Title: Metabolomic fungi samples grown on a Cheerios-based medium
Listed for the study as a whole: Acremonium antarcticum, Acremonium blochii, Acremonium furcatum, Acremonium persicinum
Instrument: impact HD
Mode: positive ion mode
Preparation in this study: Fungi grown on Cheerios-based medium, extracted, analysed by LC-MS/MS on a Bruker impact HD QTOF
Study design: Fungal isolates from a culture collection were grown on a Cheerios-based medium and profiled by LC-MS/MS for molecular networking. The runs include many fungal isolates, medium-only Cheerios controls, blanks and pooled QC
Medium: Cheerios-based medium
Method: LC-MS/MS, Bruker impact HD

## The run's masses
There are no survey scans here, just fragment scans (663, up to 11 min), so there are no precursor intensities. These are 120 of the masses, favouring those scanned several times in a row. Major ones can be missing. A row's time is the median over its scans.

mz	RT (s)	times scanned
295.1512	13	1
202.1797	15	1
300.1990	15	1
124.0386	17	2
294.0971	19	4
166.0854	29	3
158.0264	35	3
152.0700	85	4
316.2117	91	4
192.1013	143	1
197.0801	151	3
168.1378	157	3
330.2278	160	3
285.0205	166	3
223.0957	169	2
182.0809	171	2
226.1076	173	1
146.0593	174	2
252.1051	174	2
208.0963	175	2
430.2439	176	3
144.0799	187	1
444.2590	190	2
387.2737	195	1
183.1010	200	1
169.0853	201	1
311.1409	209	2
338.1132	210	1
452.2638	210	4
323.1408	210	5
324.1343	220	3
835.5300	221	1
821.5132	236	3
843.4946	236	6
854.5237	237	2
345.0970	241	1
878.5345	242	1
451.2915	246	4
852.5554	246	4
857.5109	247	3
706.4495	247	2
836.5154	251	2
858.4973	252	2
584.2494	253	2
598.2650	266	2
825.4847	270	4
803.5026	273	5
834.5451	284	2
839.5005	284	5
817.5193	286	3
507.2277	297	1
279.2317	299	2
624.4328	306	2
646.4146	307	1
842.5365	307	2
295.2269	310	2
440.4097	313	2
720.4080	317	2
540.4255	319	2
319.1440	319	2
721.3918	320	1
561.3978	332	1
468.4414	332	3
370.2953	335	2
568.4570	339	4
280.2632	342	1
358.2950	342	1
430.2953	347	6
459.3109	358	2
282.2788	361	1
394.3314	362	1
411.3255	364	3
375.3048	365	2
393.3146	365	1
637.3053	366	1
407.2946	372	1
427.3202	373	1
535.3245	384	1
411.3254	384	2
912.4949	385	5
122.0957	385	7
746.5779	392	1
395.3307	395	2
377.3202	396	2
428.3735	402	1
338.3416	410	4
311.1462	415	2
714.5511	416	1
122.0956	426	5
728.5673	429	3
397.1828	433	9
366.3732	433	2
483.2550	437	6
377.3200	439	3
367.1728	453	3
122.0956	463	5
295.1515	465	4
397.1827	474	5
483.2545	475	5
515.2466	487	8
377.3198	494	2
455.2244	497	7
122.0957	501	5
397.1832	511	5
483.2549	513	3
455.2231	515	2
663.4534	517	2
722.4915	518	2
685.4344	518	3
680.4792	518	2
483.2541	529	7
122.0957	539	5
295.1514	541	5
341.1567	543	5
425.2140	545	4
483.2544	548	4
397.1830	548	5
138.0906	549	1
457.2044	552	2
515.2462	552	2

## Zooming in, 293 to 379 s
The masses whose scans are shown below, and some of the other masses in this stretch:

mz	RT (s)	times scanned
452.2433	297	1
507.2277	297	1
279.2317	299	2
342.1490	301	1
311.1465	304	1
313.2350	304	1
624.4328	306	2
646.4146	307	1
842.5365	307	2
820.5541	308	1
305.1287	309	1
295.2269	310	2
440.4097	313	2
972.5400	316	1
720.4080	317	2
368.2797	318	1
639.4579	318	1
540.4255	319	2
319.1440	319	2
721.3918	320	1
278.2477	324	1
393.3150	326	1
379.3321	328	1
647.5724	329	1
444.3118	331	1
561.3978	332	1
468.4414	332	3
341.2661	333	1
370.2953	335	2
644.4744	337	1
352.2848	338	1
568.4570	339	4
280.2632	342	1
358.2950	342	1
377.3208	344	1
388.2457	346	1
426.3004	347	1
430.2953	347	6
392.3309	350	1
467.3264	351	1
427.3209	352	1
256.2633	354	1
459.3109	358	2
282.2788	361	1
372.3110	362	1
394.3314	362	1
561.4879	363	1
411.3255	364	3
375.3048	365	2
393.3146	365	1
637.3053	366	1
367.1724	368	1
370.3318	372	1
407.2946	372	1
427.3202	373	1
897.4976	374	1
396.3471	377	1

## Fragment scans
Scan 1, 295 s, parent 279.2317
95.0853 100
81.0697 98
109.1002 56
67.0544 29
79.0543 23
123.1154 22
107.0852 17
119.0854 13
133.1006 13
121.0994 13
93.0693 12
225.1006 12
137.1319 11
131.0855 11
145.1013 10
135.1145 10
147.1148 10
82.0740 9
Likely the lipid FA 18:3 (C18H30O2, [M+H]+).

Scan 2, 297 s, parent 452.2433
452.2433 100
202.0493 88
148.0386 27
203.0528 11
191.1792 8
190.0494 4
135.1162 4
Fragments: 202.0493 C11H8NO3+, 191.1792 C14H23+, 148.0386 C8H6NO2+. Tentatively GERI-BP001, CC(=O)OC1CCC2(C)C3Cc4c(cc(-c5cccnc5)oc4=O)OC3(C)CCC2C1(C)C (C27H33NO5, [M+H]+). Likely class: Naphthopyrans.
Structure candidates for C27H33NO5 [M+H]+, most likely first:
64% GERI-BP001, CC(=O)OC1CCC2(C)C3Cc4c(cc(-c5cccnc5)oc4=O)OC3(C)CCC2C1(C)C
4% COC(=O)C1CCC2(C)C3Cc4c(cc(-c5cccnc5)oc4=O)OC3(C)CCC2C1(C)C
32% something else

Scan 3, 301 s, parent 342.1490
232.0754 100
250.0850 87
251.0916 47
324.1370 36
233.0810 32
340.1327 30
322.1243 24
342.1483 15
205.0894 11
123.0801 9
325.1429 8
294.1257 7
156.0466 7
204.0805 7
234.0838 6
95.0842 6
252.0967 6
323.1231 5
Fragment formulas: 324.1370 C23H18NO+, 294.1257 C22H16N+, 250.0850 C16H12NO2+, 232.0754 C16H10NO+, 204.0805 C15H10N+, 95.0842 C7H11+. Ion C23H20NO2+, likely [M+H]+ of C23H19NO2; structure open.

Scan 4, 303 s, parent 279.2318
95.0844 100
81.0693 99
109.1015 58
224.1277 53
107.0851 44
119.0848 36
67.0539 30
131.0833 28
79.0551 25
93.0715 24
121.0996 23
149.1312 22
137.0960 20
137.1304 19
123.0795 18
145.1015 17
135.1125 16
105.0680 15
Likely the lipid FA 18:3 (C18H30O2, [M+H]+).

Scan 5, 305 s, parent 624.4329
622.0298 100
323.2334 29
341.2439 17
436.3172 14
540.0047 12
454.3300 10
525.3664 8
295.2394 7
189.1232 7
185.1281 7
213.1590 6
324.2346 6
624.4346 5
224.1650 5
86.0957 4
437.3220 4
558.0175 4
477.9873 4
Ion C32H58N5O7+, likely [M+H]+ of C32H57N5O7; structure open. Some main peaks are unassigned, so the spectrum may be mixed.

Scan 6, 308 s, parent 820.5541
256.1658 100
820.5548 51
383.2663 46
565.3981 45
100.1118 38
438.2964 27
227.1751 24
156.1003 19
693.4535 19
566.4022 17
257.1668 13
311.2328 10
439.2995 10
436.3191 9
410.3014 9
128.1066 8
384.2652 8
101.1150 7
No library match. No formula scored well. Low-mass fragments fit 128.1066 C7H14NO+, 100.1118 C6H14N+.

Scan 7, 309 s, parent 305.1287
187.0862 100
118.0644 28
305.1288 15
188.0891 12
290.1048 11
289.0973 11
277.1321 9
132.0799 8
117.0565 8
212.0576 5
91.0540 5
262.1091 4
Ion C19H17N2O2+, likely [M+H]+ of C19H16N2O2; structure open. Likely class: Diazines.
Structure candidates for C19H16N2O2 [M+H]+, most likely first:
48% 3,6-dibenzylidene-5-methoxypyrazin-2-one, COc1nc(=Cc2ccccc2)c(=O)[nH]c1=Cc1ccccc1
4% 3,6-dibenzylidene-1-methylpiperazine-2,5-dione, Cn1c(=Cc2ccccc2)c(O)nc(=Cc2ccccc2)c1=O
48% something else

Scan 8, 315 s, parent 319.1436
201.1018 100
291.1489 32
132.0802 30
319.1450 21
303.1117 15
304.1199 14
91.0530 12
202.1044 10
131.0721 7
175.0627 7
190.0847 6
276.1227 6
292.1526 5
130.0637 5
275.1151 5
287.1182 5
Fragments: 291.1489 C19H19N2O+, 201.1018 C12H13N2O+, 132.0802 C9H10N+. Ion C20H19N2O2+, likely [M+H]+ of C20H18N2O2; structure open.
Structure candidates for C20H18N2O2 [M+H]+, most likely first:
12% 3,6-dibenzylidene-1,4-dimethylpiperazine-2,5-dione, Cn1c(=O)c(=Cc2ccccc2)n(C)c(=O)c1=Cc1ccccc1
12% 3,6-dibenzylidene-5-methoxy-1-methylpyrazin-2-one, COc1nc(=Cc2ccccc2)c(=O)n(C)c1=Cc1ccccc1 (in silico)
76% something else

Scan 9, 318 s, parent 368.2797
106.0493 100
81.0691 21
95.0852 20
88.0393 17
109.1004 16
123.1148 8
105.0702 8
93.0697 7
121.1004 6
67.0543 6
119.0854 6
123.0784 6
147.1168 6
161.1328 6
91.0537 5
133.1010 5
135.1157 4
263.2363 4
Peaks explained: 106.0493 C3H8NO3+, 95.0852 C7H11+, 88.0393 C3H6NO2+, 81.0691 C6H9+. Composition C21H38NO4+; not identified further. Likely class: Carboxylic acids and derivatives.

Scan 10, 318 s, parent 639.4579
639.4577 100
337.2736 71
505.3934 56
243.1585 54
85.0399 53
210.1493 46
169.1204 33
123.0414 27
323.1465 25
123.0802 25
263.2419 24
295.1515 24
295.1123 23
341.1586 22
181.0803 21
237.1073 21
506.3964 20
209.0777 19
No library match. No formula scored well. Low-mass fragments fit 85.0399 C3H5N2O+.

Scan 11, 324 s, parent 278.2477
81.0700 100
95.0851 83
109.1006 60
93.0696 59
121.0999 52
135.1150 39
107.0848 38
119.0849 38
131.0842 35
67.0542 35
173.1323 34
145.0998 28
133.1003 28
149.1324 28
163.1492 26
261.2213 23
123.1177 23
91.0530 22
Peaks explained: 109.1006 C8H13+, 95.0851 C7H11+, 81.0700 C6H9+. Composition C18H32NO+; not identified further.

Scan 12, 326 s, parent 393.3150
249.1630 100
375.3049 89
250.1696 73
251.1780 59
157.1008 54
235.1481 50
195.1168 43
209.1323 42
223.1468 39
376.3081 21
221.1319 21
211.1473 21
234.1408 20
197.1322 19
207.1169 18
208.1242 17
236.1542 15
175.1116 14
Assigned ions: 375.3049 C28H39+, 251.1780 C19H23+, 249.1630 C19H21+, 235.1481 C18H19+, 195.1168 C15H15+, 157.1008 C12H13+. Ion formula probably C28H41O+.

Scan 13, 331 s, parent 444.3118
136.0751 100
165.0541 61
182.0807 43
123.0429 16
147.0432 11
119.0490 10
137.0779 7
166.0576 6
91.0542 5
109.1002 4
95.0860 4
Fragments: 182.0807 C9H12NO3+, 165.0541 C9H9O3+, 147.0432 C9H7O2+, 136.0751 C8H10NO+. [M+H]+ of FA 18:2 amide of tyrosine, C27H41NO4; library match, given at the level the spectrum supports.

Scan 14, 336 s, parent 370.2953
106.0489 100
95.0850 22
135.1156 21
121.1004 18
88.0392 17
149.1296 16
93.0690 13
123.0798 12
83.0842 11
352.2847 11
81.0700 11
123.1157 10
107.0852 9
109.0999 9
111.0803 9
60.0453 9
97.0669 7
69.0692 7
Fragment formulas: 106.0489 C3H8NO3+, 95.0850 C7H11+. Composition C21H40NO4+; not identified further.

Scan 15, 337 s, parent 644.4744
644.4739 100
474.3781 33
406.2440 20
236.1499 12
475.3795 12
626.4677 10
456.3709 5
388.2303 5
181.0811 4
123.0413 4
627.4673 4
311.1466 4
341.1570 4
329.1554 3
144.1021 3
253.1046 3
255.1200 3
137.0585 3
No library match. No formula scored well. Low-mass fragments fit 144.1021 C7H14NO2+.

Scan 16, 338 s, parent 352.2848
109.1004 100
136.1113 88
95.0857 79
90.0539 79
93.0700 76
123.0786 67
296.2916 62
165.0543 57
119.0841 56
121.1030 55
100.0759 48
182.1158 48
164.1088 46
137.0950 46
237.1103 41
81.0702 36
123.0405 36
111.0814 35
Composition C21H38NO3+; not identified further.

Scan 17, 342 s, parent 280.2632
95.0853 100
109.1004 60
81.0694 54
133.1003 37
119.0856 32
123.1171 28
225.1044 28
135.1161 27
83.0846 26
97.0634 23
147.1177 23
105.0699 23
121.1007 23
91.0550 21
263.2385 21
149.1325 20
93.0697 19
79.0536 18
Composition C18H34NO+; not identified further. Likely class: Fatty Acyls.

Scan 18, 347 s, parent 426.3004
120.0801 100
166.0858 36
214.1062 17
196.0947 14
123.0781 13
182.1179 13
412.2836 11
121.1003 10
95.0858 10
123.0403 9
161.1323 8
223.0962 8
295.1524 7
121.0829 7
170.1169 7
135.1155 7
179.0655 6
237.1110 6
A weak lead: FA 18:3 amide of phenylalanine, C27H39NO3, [M+H]+.

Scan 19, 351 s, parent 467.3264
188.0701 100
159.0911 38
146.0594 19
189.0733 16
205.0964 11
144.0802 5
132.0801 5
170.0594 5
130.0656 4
Marker ions: 159.0911 tryptophan immonium. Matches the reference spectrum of FA 18:2 amide of tryptophan: C29H42N2O3, ion [M+H]+.

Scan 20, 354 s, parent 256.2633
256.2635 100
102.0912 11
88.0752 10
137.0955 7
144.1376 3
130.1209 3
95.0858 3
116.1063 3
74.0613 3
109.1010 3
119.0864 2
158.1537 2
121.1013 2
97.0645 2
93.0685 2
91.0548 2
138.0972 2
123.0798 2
Assigned product ions: 144.1376 C8H18NO+, 102.0912 C5H12NO+, 88.0752 C4H10NO+. Composition C16H34NO+; not identified further.

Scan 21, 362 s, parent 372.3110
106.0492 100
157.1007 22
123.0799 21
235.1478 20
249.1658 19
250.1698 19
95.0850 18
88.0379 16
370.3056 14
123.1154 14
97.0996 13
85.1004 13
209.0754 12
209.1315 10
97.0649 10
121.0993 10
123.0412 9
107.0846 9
Assigned product ions: 157.1007 C12H13+, 123.1154 C9H15+, 106.0492 C3H8NO3+, 95.0850 C7H11+. Composition C21H42NO4+; not identified further. Likely class: Carboxylic acids and derivatives.

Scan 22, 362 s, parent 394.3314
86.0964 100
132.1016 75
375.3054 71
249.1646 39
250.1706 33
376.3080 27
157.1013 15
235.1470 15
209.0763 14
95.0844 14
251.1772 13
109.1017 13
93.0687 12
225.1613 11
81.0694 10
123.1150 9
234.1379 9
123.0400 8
Likely the lipid FA 18:2 amide of leucine (C24H43NO3, [M+H]+).

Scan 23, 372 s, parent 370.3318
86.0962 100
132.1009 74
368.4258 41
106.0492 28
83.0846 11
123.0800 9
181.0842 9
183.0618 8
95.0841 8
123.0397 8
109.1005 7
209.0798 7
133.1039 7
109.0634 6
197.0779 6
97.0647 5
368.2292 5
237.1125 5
Fragments: 132.1009 C6H14NO2+, 109.1005 C8H13+, 109.0634 C7H9O+, 106.0492 C3H8NO3+, 86.0962 C5H12N+, 83.0846 C6H11+. Composition C22H44NO3+; not identified further.

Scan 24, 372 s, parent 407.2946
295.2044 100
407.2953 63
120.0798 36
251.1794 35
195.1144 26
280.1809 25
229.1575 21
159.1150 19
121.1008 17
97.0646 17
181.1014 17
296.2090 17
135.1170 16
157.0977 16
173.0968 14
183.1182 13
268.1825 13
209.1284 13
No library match. No formula scored well. Low-mass fragments fit 135.1170 C10H15+, 121.1008 C9H13+, 120.0798 C8H10N+, 97.0646 C6H9O+.

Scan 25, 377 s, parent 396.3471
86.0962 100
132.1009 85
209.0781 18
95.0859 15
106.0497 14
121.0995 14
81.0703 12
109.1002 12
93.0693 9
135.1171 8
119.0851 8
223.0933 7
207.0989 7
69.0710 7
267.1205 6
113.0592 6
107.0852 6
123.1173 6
Marker ions: 86.0962 leucine/isoleucine immonium. [M+H]+ of C24H45NO3. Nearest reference: FA 18:1 amide of leucine; the fit is partial. Class: N-acyl amide.

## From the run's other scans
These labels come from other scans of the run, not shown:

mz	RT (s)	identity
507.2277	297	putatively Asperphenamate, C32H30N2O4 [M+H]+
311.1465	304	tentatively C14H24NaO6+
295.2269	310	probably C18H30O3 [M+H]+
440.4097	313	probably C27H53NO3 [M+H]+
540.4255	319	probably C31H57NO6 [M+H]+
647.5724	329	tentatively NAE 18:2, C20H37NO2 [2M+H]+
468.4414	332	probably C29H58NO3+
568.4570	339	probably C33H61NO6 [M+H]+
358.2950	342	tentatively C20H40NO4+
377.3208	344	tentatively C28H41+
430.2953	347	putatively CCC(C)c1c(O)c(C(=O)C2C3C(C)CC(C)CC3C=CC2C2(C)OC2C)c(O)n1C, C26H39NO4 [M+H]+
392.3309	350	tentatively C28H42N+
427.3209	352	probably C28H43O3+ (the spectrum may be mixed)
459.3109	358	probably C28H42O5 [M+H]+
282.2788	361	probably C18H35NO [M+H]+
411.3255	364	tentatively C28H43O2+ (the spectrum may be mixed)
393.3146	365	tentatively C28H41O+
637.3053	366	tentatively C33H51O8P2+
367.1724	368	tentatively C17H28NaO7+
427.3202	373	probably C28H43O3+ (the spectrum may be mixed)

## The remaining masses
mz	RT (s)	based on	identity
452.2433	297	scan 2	tentatively GERI-BP001, C27H33NO5 [M+H]+
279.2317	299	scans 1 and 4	likely FA 18:3, C18H30O2 [M+H]+
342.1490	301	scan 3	probably C23H19NO2 [M+H]+
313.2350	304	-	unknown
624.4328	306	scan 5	probably C32H57N5O7 [M+H]+ (the spectrum may be mixed)
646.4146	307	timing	probably [M+Na]+ of the molecule that gives 624.4328 (C32H57N5O7)
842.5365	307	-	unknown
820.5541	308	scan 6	unknown
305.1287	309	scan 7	probably C19H16N2O2 [M+H]+
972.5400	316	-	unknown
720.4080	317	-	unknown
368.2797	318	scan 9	C21H38NO4+
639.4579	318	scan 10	unknown
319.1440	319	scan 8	probably C20H18N2O2 [M+H]+
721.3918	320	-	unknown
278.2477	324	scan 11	C18H32NO+
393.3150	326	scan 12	tentatively C28H41O+
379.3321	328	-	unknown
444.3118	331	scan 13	putatively FA 18:2 amide of tyrosine, C27H41NO4 [M+H]+
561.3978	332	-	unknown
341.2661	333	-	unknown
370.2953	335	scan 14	C21H40NO4+
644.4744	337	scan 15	unknown
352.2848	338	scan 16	C21H38NO3+
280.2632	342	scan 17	C18H34NO+
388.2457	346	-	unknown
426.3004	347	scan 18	tentatively FA 18:3 amide of phenylalanine, C27H39NO3 [M+H]+
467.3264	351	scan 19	putatively FA 18:2 amide of tryptophan, C29H42N2O3 [M+H]+
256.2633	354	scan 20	C16H34NO+
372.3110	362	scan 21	C21H42NO4+
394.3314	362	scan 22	likely FA 18:2 amide of leucine, C24H43NO3 [M+H]+
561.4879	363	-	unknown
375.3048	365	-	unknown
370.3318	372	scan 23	C22H44NO3+
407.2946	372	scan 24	unknown
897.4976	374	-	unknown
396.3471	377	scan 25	tentatively FA 18:1 amide of leucine or an isomer, C24H45NO3 [M+H]+

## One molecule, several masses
- At 306 s, 2 masses probably come from one molecule, C32H57N5O7: 624.4328 [M+H]+ and 646.4146 [M+Na]+.